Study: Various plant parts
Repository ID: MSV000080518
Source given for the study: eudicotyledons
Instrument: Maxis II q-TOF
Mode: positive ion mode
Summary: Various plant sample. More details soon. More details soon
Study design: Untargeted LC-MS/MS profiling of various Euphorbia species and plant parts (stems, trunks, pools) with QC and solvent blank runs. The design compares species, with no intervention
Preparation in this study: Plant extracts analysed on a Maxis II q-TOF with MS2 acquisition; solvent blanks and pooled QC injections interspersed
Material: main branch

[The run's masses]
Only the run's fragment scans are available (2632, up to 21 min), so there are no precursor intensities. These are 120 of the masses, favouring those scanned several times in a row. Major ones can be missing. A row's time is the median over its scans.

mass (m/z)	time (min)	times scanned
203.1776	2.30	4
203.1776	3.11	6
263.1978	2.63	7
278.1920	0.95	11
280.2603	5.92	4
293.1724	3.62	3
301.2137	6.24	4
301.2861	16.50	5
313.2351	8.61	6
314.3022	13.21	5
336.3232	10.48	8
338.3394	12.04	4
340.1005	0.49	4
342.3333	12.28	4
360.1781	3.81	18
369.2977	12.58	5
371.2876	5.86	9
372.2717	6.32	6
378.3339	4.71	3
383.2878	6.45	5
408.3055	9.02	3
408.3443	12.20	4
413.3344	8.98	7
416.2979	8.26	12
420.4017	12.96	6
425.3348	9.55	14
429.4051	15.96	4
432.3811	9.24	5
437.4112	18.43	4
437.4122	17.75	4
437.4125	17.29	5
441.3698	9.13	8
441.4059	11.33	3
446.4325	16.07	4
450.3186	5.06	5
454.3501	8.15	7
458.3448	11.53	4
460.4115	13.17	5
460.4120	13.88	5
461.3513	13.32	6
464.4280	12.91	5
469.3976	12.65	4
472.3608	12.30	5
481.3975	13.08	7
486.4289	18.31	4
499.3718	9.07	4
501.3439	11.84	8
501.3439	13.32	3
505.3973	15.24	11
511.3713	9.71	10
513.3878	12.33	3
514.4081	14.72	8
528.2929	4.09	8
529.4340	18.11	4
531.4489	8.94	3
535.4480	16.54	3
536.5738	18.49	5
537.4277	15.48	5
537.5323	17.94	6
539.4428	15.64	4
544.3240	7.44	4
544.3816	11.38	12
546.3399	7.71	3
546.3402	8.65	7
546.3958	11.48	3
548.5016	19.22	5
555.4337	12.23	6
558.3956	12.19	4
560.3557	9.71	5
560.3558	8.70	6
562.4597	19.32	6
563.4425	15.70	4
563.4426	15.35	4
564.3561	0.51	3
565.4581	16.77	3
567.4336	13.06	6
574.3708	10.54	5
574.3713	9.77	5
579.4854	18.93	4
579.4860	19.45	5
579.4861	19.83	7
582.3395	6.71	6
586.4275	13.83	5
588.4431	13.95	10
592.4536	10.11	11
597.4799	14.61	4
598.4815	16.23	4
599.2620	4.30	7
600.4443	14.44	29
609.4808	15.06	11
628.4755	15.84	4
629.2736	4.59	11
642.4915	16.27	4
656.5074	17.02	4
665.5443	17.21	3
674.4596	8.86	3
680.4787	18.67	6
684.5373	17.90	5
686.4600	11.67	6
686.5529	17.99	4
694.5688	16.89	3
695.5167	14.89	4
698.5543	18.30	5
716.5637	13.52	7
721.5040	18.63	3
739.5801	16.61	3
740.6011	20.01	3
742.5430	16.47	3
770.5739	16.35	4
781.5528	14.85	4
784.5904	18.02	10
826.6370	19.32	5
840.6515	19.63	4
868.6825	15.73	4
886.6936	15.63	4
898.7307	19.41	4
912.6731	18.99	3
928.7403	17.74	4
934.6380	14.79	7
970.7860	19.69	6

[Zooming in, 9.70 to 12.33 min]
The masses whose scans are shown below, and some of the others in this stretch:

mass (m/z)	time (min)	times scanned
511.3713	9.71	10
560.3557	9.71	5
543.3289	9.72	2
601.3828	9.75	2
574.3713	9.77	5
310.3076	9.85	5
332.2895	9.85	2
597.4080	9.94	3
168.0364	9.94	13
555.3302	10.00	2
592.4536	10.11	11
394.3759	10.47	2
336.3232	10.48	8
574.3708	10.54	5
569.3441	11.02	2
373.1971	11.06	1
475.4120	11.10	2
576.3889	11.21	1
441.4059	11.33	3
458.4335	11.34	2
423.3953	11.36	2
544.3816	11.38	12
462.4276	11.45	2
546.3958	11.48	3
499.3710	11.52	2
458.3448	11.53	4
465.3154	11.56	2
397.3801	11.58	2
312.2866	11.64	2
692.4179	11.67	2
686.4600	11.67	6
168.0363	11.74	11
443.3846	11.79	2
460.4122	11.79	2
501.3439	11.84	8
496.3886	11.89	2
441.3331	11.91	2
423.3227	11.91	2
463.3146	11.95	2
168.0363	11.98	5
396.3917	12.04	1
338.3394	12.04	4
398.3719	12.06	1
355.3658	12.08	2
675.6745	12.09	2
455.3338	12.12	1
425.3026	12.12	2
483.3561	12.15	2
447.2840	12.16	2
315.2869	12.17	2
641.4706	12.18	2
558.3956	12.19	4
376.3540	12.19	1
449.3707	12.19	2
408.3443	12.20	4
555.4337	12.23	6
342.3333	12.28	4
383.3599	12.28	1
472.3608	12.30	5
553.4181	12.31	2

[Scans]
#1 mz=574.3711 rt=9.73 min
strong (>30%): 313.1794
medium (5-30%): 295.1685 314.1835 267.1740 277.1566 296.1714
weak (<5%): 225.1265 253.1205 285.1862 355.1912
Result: Likely formula C33H48O7 ([M+NH4]+, ion C33H52NO7+).
Peaks:
- m/z 225.1265 C16H17O+
- m/z 253.1205 C17H17O2+
- m/z 267.1740 C19H23O+
- m/z 277.1566 C20H21O+
- m/z 285.1862 C19H25O2+
- m/z 295.1685 C20H23O2+
- m/z 313.1794 C20H25O3+

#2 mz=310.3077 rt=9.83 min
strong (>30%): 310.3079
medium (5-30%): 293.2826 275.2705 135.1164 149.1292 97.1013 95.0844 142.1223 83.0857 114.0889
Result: Probably FA 20:1 amide, C20H39NO, as [M+H]+.
Peaks:
- m/z 83.0857 C6H11+
- m/z 95.0844 C7H11+
- m/z 97.1013 C7H13+
- m/z 135.1164 C10H15+
- m/z 142.1223 C8H16NO+
- m/z 275.2705 C20H35+ loss of H2O + NH3
- m/z 293.2826 C20H37O+ loss of NH3
- m/z 310.3079 C20H40NO+ precursor

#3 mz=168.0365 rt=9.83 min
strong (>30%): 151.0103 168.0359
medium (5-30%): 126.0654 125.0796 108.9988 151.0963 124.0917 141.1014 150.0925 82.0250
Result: Neutral losses: NH3 to 151.0103. Formula candidates: C4H7N3NaO3+, score 0.08. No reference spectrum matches.

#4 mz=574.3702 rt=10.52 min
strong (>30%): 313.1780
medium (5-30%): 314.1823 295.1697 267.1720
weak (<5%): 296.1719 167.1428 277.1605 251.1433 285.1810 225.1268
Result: Likely formula C33H48O7 ([M+NH4]+, ion C33H52NO7+).
Peaks:
- m/z 167.1428 C11H19O+
- m/z 267.1720 C19H23O+
- m/z 295.1697 C20H23O2+
- m/z 313.1780 C20H25O3+

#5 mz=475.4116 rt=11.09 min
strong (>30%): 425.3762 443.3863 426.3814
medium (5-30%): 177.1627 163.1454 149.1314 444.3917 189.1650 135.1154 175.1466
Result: Best ion formula, uncertain: C31H55O3+.
Peaks:
- m/z 135.1154 C10H15+
- m/z 149.1314 C11H17+
- m/z 175.1466 C13H19+
- m/z 177.1627 C13H21+
- m/z 189.1650 C14H21+
- m/z 425.3762 C30H49O+
- m/z 443.3863 C30H51O2+ loss of CH4O

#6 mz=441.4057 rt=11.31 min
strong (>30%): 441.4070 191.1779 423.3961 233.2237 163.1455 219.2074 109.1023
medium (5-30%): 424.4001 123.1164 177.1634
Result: Likely formula C31H52O ([M+H]+, ion C31H53O+).
Peaks:
- m/z 109.1023 C8H13+
- m/z 123.1164 C9H15+
- m/z 177.1634 C13H21+
- m/z 191.1779 C14H23+
- m/z 233.2237 C17H29+
- m/z 423.3961 C31H51+ loss of H2O
- m/z 441.4070 C31H53O+ precursor

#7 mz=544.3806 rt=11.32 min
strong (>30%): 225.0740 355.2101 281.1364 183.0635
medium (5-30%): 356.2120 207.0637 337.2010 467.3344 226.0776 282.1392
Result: Best ion formula, uncertain: C29H54NO8+.
Peaks:
- m/z 183.0635 C9H11O4+
- m/z 207.0637 C11H11O4+
- m/z 225.0740 C11H13O5+
- m/z 281.1364 C15H21O5+
- m/z 355.2101 C19H31O6+
- m/z 467.3344 C27H47O6+ loss of C2H7NO2

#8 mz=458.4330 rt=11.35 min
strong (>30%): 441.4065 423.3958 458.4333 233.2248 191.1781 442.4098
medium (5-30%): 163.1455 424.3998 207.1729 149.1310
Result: Comes out with scan 6, and the two masses fit one molecule, C31H52O, as [M+H]+ there and [M+NH4]+ here. The ion is then C31H56NO+.
Peaks:
- m/z 149.1310 C11H17+
- m/z 191.1781 C14H23+
- m/z 207.1729 C14H23O+
- m/z 233.2248 C17H29+
- m/z 423.3958 C31H51+ loss of H2O + NH3
- m/z 441.4065 C31H53O+ loss of NH3
- m/z 458.4333 C31H56NO+ precursor

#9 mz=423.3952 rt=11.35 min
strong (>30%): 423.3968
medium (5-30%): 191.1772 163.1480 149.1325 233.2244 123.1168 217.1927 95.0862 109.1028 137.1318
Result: Best ion formula, uncertain: C31H51+. This scan alone may not settle the call.
Peaks:
- m/z 95.0862 C7H11+
- m/z 109.1028 C8H13+
- m/z 123.1168 C9H15+
- m/z 137.1318 C10H17+
- m/z 149.1325 C11H17+
- m/z 163.1480 C12H19+
- m/z 191.1772 C14H23+
- m/z 217.1927 C16H25+
- m/z 233.2244 C17H29+
- m/z 423.3968 C31H51+ precursor

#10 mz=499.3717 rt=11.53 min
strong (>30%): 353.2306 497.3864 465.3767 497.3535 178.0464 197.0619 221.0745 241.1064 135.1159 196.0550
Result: No formula scored well. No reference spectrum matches.

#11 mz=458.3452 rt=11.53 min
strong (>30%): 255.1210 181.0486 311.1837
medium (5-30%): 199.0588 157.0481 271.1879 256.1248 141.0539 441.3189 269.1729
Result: Neutral losses: NH3 to 441.3189. No formula scored well. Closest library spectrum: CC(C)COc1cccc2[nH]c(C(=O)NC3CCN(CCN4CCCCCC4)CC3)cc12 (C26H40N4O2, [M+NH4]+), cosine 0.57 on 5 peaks; too weak to name it.

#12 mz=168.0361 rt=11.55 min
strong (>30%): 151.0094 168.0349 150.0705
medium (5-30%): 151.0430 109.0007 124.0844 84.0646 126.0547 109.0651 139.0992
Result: Neutral losses: NH3 to 151.0094. No formula scored well. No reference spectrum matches.

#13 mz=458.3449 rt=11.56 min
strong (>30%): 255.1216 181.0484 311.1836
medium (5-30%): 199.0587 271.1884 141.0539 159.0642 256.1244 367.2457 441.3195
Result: No formula scored well. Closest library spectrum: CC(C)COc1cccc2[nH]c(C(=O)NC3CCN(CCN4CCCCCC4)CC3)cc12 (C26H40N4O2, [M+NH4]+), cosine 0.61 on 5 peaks; too weak to name it.

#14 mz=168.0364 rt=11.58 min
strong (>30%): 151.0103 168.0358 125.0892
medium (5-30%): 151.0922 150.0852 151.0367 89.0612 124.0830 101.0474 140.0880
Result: Neutral losses: NH3 to 151.0103. No formula scored well. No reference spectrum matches.

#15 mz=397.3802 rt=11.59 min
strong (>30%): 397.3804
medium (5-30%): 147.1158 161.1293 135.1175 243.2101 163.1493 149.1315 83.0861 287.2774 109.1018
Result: Best ion formula, uncertain: C29H49+.
Peaks:
- m/z 83.0861 C6H11+
- m/z 109.1018 C8H13+
- m/z 135.1175 C10H15+
- m/z 147.1158 C11H15+
- m/z 149.1315 C11H17+
- m/z 163.1493 C12H19+
- m/z 243.2101 C18H27+
- m/z 397.3804 C29H49+ precursor

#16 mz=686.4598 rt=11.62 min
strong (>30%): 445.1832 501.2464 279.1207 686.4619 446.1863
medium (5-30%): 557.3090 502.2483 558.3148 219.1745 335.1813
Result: Best ion formula, uncertain: C40H64NO8+.
Structure candidates for C40H60O8 [M+NH4]+, most likely first:
- CC(C)(C)c1cc(CCC(=O)OCC2(COC(=O)CCc3cc(C(C)(C)C)c(O)c(C(C)(C)C)c3)COCOC2)cc(C(C)(C)C)c1O (in silico): 20%
- not listed: 80%
Peaks:
- m/z 219.1745 C15H23O+
- m/z 279.1207 C15H19O5+
- m/z 445.1832 C24H29O8+
- m/z 501.2464 C28H37O8+
- m/z 557.3090 C32H45O8+
- m/z 686.4619 C40H64NO8+ precursor

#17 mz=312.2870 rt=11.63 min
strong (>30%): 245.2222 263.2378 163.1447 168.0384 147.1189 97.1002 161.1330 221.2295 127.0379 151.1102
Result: Best ion formula, uncertain: C19H38NO2+. This scan alone may not settle the call. Much of the strong signal is not assigned to this ion.

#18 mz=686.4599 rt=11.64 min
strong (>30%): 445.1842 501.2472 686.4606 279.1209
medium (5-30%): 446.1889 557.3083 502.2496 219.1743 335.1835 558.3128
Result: Best ion formula, uncertain: C40H64NO8+.
Structure candidates for C40H60O8 [M+NH4]+, most likely first:
- CC(C)(C)c1cc(CCC(=O)OCC2(COC(=O)CCc3cc(C(C)(C)C)c(O)c(C(C)(C)C)c3)COCOC2)cc(C(C)(C)C)c1O (in silico): 20%
- not listed: 80%
Peaks:
- m/z 219.1743 C15H23O+
- m/z 279.1209 C15H19O5+
- m/z 335.1835 C19H27O5+
- m/z 445.1842 C24H29O8+
- m/z 501.2472 C28H37O8+
- m/z 557.3083 C32H45O8+
- m/z 686.4606 C40H64NO8+ precursor

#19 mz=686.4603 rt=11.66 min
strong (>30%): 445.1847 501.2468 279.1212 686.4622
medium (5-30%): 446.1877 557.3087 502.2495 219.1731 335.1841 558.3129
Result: Best ion formula, uncertain: C40H64NO8+.
Structure candidates for C40H60O8 [M+NH4]+, most likely first:
- CC(C)(C)c1cc(CCC(=O)OCC2(COC(=O)CCc3cc(C(C)(C)C)c(O)c(C(C)(C)C)c3)COCOC2)cc(C(C)(C)C)c1O (in silico): 20%
- not listed: 80%
Peaks:
- m/z 219.1731 C15H23O+
- m/z 279.1212 C15H19O5+
- m/z 335.1841 C19H27O5+
- m/z 445.1847 C24H29O8+
- m/z 501.2468 C28H37O8+
- m/z 557.3087 C32H45O8+
- m/z 686.4622 C40H64NO8+ precursor

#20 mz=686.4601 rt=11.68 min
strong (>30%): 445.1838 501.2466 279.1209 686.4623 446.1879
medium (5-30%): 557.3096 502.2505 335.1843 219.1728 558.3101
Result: Best ion formula, uncertain: C40H64NO8+.
Structure candidates for C40H60O8 [M+NH4]+, most likely first:
- CC(C)(C)c1cc(CCC(=O)OCC2(COC(=O)CCc3cc(C(C)(C)C)c(O)c(C(C)(C)C)c3)COCOC2)cc(C(C)(C)C)c1O (in silico): 20%
- not listed: 80%
Peaks:
- m/z 219.1728 C15H23O+
- m/z 279.1209 C15H19O5+
- m/z 335.1843 C19H27O5+
- m/z 445.1838 C24H29O8+
- m/z 501.2466 C28H37O8+
- m/z 557.3096 C32H45O8+
- m/z 686.4623 C40H64NO8+ precursor

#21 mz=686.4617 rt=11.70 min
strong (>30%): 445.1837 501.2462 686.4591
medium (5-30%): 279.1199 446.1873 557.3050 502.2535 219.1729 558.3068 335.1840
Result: Best ion formula, uncertain: C40H64NO8+.
Structure candidates for C40H60O8 [M+NH4]+, most likely first:
- CC(C)(C)c1cc(CCC(=O)OCC2(COC(=O)CCc3cc(C(C)(C)C)c(O)c(C(C)(C)C)c3)COCOC2)cc(C(C)(C)C)c1O (in silico): 20%
- not listed: 80%
Peaks:
- m/z 219.1729 C15H23O+
- m/z 279.1199 C15H19O5+
- m/z 335.1840 C19H27O5+
- m/z 445.1837 C24H29O8+
- m/z 501.2462 C28H37O8+
- m/z 557.3050 C32H45O8+
- m/z 686.4591 C40H64NO8+ precursor

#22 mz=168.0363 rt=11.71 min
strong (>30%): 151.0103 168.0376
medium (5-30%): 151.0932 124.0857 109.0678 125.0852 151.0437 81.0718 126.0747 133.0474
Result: Neutral losses: NH3 to 151.0103. No formula scored well. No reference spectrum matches.

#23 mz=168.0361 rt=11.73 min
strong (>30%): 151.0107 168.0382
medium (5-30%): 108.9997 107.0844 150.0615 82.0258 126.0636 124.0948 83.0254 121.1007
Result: Neutral losses: NH3 to 151.0107. Formula candidates: C4H7N3NaO3+, score 0.13. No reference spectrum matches.

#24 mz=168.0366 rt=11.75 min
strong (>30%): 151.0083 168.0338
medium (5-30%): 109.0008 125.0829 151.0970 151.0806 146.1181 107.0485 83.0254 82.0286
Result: No formula scored well. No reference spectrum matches.

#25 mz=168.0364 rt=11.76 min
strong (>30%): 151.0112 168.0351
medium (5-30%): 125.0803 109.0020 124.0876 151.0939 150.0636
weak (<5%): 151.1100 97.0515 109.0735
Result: Formula candidates: C4H7N3NaO3+, score 0.12. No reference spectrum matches.

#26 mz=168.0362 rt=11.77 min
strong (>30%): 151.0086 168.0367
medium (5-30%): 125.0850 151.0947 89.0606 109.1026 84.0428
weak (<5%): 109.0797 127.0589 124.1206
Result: Neutral losses: NH3 to 151.0086. No formula scored well. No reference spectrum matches.

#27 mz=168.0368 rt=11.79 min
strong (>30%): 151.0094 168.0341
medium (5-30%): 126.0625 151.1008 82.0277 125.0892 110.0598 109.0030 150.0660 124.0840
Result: Neutral losses: NH3 to 151.0094. Formula candidates: C4H7N3NaO3+, score 0.14. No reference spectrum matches.

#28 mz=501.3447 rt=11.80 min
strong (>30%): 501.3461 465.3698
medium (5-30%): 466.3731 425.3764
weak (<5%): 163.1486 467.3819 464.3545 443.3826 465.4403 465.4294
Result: Neutral losses: HCl to 465.3698. Small ions: 163.1486 C12H19+. No formula scored well. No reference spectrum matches.

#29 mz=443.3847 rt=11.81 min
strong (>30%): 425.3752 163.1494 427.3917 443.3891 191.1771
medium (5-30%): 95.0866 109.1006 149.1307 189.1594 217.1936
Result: Best ion formula, uncertain: C30H51O2+.
Structure candidates, most likely first:
- Canophyllol, CC1C(=O)CCC2C1(C)CCC1C2(C)CCC2(C)C3CC(C)(C)CCC3(CO)CCC12C as [M+H]+: 7%
- 29-Hydroxyfriedelan-3-one, CC1C(=O)CCC2C1(C)CCC1C2(C)CCC2(C)C3CC(C)(CO)CCC3(C)CCC12C as [M+H]+: 6%
- Protopanaxadiol, CC(C)=CCCC(C)(O)C1CCC2(C)C1C(O)CC1C3(C)CCC(O)C(C)(C)C3CCC12C as [M+H-H2O]+: 3%
- not listed: 84%
Peaks:
- m/z 95.0866 C7H11+
- m/z 109.1006 C8H13+
- m/z 149.1307 C11H17+
- m/z 163.1494 C12H19+
- m/z 191.1771 C14H23+
- m/z 217.1936 C16H25+
- m/z 425.3752 C30H49O+ loss of H2O
- m/z 443.3891 C30H51O2+ precursor

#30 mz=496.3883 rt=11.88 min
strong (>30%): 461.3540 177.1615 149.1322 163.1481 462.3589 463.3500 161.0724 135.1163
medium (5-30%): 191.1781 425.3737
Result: Neutral losses: H2O + NH3 to 461.3540. Formula candidates: C31H50N3O2+, score 0.11. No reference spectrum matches.

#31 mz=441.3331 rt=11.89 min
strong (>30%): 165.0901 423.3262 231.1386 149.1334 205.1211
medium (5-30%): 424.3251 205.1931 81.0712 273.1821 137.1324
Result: [M+H]+ of C29H44O3; a weak lead is Vatiquinone, CC(C)=CCCC(C)=CCCC(C)=CCCC(C)(O)CCC1=C(C)C(=O)C(C)=C(C)C1=O or something close to it. Class: Prenol lipids.
Structure candidates for C29H44O3 [M+H]+, most likely first:
- Vatiquinone, CC(C)=CCCC(C)=CCCC(C)=CCCC(C)(O)CCC1=C(C)C(=O)C(C)=C(C)C1=O: 33%
- CC(C)=CCCC(C)=CCCC(C)=CCCC1(C)CCc2c(CO)c(O)c(C)c(C)c2O1: 5%
- 13'-hydroxy-alpha-tocotrienol, CC(=CCCC(C)=CCCC(C)=CCCC1(C)CCc2c(C)c(O)c(C)c(C)c2O1)CO: 5%
- CCC(C)=CCCC(C)=CCCC(C)=CCC(C)(O)CCC1=C(C)C(=O)C(C)=C(C)C1=O: 3%
- not listed: 54%
Peaks:
- m/z 81.0712 C6H9+
- m/z 137.1324 C10H17+
- m/z 149.1334 C11H17+
- m/z 165.0901 C10H13O2+
- m/z 205.1211 C13H17O2+
- m/z 205.1931 C15H25+
- m/z 231.1386 C15H19O2+
- m/z 273.1821 C18H25O2+
- m/z 423.3262 C29H43O2+ loss of H2O

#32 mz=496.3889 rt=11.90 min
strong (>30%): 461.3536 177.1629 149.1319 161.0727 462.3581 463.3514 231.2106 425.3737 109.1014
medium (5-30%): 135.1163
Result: Neutral losses: H2O + NH3 to 461.3536. Formula candidates: C31H50N3O2+, score 0.11. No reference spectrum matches.

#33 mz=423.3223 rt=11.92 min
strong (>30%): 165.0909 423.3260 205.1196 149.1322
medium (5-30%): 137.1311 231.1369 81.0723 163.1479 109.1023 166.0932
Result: Appears at about the same time as scan 31, and together they fit one molecule, C29H44O3, as [M+H]+ there and [M+H-H2O]+ here. That would make the ion C29H43O2+.
Structure candidates, most likely first:
- Vatiquinone, CC(C)=CCCC(C)=CCCC(C)=CCCC(C)(O)CCC1=C(C)C(=O)C(C)=C(C)C1=O as [M+H-H2O]+: 22%
- CC(C)=CCCC(C)=CC=CC(C)=CCCC1(C)CCc2c(C)c(O)c(C)c(C)c2O1 as [M+H]+: 14%
- not listed: 64%
Peaks:
- m/z 109.1023 C8H13+
- m/z 137.1311 C10H17+
- m/z 149.1322 C11H17+
- m/z 163.1479 C12H19+
- m/z 165.0909 C10H13O2+
- m/z 205.1196 C13H17O2+
- m/z 231.1369 C15H19O2+
- m/z 423.3260 C29H43O2+ precursor

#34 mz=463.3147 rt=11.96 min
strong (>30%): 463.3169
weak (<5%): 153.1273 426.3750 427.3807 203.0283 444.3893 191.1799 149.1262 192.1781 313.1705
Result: Appears at about the same time as scan 31, and together they fit one molecule, C29H44O3, as [M+H]+ there and [M+Na]+ here. That would make the ion C29H44NaO3+.

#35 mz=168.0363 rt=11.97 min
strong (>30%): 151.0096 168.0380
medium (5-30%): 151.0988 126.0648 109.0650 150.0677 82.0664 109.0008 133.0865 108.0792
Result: Neutral losses: NH3 to 151.0096. No formula scored well. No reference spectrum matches.

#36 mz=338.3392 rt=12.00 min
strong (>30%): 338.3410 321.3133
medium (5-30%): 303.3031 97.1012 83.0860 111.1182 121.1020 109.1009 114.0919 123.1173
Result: The ion is C22H44NO+.
Peaks:
- m/z 83.0860 C6H11+
- m/z 97.1012 C7H13+
- m/z 109.1009 C8H13+
- m/z 111.1182 C8H15+
- m/z 114.0919 C6H12NO+
- m/z 121.1020 C9H13+
- m/z 123.1173 C9H15+
- m/z 303.3031 C22H39+ loss of H2O + NH3
- m/z 321.3133 C22H41O+ loss of NH3
- m/z 338.3410 C22H44NO+ precursor

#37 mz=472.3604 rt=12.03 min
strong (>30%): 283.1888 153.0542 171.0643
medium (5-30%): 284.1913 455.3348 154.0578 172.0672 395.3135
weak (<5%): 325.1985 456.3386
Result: Likely formula C26H46O6 ([M+NH4]+, ion C26H50NO6+).
Peaks:
- m/z 153.0542 C8H9O3+
- m/z 171.0643 C8H11O4+
- m/z 283.1888 C16H27O4+
- m/z 395.3135 C24H43O4+ loss of C2H7NO2
- m/z 455.3348 C26H47O6+ loss of NH3

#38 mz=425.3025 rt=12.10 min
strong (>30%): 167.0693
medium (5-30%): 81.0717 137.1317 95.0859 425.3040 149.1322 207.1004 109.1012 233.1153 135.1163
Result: The ion is C28H41O3+.
Structure candidates for C28H40O3 [M+H]+, most likely first:
- COC1=CC(=O)C(C)=C(CC=C(C)CCC=C(C)CCC=C(C)CCC=C(C)C)C1=O: 26%
- not listed: 74%
Peaks:
- m/z 95.0859 C7H11+
- m/z 109.1012 C8H13+
- m/z 135.1163 C10H15+
- m/z 137.1317 C10H17+
- m/z 149.1322 C11H17+
- m/z 167.0693 C9H11O3+
- m/z 207.1004 C12H15O3+
- m/z 233.1153 C14H17O3+
- m/z 425.3040 C28H41O3+ precursor

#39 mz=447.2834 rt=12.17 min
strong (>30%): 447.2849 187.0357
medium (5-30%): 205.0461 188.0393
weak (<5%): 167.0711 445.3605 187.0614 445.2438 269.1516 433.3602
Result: Likely formula C28H40O3 ([M+Na]+, ion C28H40NaO3+). This scan alone may not settle the call.
Peaks:
- m/z 167.0711 C9H11O3+
- m/z 187.0357 C9H8NaO3+
- m/z 447.2849 C28H40NaO3+ precursor

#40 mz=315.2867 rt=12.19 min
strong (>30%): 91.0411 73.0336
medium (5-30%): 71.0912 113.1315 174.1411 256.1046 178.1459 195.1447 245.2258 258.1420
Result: Best ion formula, uncertain: C19H39O3+. This scan alone may not settle the call. Much of the strong signal is not assigned to this ion.

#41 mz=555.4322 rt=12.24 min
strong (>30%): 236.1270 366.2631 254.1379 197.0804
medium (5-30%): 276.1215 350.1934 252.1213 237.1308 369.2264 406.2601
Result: Formula candidates: C31H59N2O6+, score 0.15. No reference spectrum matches.

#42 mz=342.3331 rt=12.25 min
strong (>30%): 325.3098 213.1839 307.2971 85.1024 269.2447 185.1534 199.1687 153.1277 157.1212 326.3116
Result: The ion is C21H44NO2+.
Peaks:
- m/z 85.1024 C6H13+
- m/z 153.1277 C10H17O+
- m/z 157.1212 C9H17O2+
- m/z 185.1534 C11H21O2+
- m/z 199.1687 C12H23O2+
- m/z 213.1839 C13H25O2+
- m/z 269.2447 C17H33O2+ loss of C4H11N
- m/z 307.2971 C21H39O+ loss of H2O + NH3
- m/z 325.3098 C21H41O2+ loss of NH3

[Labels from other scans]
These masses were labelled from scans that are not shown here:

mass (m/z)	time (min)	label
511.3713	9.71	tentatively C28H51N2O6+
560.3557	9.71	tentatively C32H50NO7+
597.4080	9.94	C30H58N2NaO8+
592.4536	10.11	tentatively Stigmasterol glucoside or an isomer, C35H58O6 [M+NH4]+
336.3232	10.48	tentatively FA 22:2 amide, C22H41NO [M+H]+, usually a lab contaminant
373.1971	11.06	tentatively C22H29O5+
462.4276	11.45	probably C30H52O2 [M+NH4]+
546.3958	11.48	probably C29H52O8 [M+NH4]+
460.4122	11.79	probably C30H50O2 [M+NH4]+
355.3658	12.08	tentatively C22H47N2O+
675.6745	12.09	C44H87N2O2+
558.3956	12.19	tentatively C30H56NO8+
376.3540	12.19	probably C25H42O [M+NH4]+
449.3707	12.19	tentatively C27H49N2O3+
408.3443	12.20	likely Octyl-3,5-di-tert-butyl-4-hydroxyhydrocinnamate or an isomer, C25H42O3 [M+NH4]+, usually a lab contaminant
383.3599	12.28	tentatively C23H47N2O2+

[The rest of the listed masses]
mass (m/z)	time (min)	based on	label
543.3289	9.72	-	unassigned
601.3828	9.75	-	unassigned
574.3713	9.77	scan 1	probably C33H48O7 [M+NH4]+
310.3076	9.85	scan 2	likely FA 20:1 amide, C20H39NO [M+H]+
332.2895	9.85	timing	probably [M+Na]+ of the molecule that gives 310.3076 (likely FA 20:1 amide)
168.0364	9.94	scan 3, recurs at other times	unassigned (perhaps background, or a peak's tail)
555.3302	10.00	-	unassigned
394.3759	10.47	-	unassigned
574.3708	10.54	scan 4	probably C33H48O7 [M+NH4]+
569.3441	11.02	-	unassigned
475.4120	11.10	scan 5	tentatively C31H55O3+
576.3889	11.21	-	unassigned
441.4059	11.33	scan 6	probably C31H52O [M+H]+
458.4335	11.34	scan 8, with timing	probably [M+NH4]+ of the molecule that gives 441.4059 (C31H52O)
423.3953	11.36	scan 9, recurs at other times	tentatively C31H51+ (perhaps background, or a peak's tail)
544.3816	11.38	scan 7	tentatively C29H54NO8+
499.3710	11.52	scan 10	unassigned
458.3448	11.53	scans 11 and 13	unassigned
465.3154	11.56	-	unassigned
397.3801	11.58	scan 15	tentatively C29H49+
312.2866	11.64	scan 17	tentatively C19H38NO2+ (the spectrum may be mixed)
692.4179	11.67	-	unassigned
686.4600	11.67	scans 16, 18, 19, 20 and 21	tentatively C40H64NO8+
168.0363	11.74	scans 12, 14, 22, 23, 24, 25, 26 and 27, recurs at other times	unassigned (perhaps background, or a peak's tail)
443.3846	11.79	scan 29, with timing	probably [M+H]+ of the molecule that gives 460.4122 (C30H50O2)
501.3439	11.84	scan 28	unassigned
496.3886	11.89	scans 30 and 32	unassigned
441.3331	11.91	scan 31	tentatively Vatiquinone or an isomer, C29H44O3 [M+H]+
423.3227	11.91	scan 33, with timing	probably [M+H-H2O]+ of the molecule that gives 441.3331 (tentatively Vatiquinone or an isomer)
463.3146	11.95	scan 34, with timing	probably [M+Na]+ of the molecule that gives 441.3331 (tentatively Vatiquinone or an isomer)
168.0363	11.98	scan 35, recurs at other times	unassigned (perhaps background, or a peak's tail)
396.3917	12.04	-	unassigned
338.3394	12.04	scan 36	C22H44NO+
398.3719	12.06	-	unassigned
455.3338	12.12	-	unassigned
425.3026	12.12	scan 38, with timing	probably [M+H]+ of the molecule that gives 447.2840 (C28H40O3)
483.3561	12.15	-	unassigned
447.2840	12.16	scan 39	probably C28H40O3 [M+Na]+
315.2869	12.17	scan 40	tentatively C19H39O3+ (the spectrum may be mixed)
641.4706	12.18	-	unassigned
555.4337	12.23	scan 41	unassigned
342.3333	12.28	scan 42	C21H44NO2+
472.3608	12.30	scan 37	probably C26H46O6 [M+NH4]+
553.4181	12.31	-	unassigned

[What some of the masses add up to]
- At 9.85 min, 2 masses probably come from one molecule, likely FA 20:1 amide (C20H39NO): 310.3076 [M+H]+ and 332.2895 [M+Na]+.
- At 11.33 min, 2 masses probably come from one molecule, C31H52O: 441.4059 [M+H]+ and 458.4335 [M+NH4]+.
- At 11.79 min, 2 masses probably come from one molecule, C30H50O2: 460.4122 [M+NH4]+ and 443.3846 [M+H]+.
- At 11.91 min, 3 masses probably come from one molecule, tentatively Vatiquinone or an isomer (C29H44O3): 441.3331 [M+H]+, 463.3146 [M+Na]+ and 423.3227 [M+H-H2O]+.
- At 12.16 min, 2 masses probably come from one molecule, C28H40O3: 447.2840 [M+Na]+ and 425.3026 [M+H]+.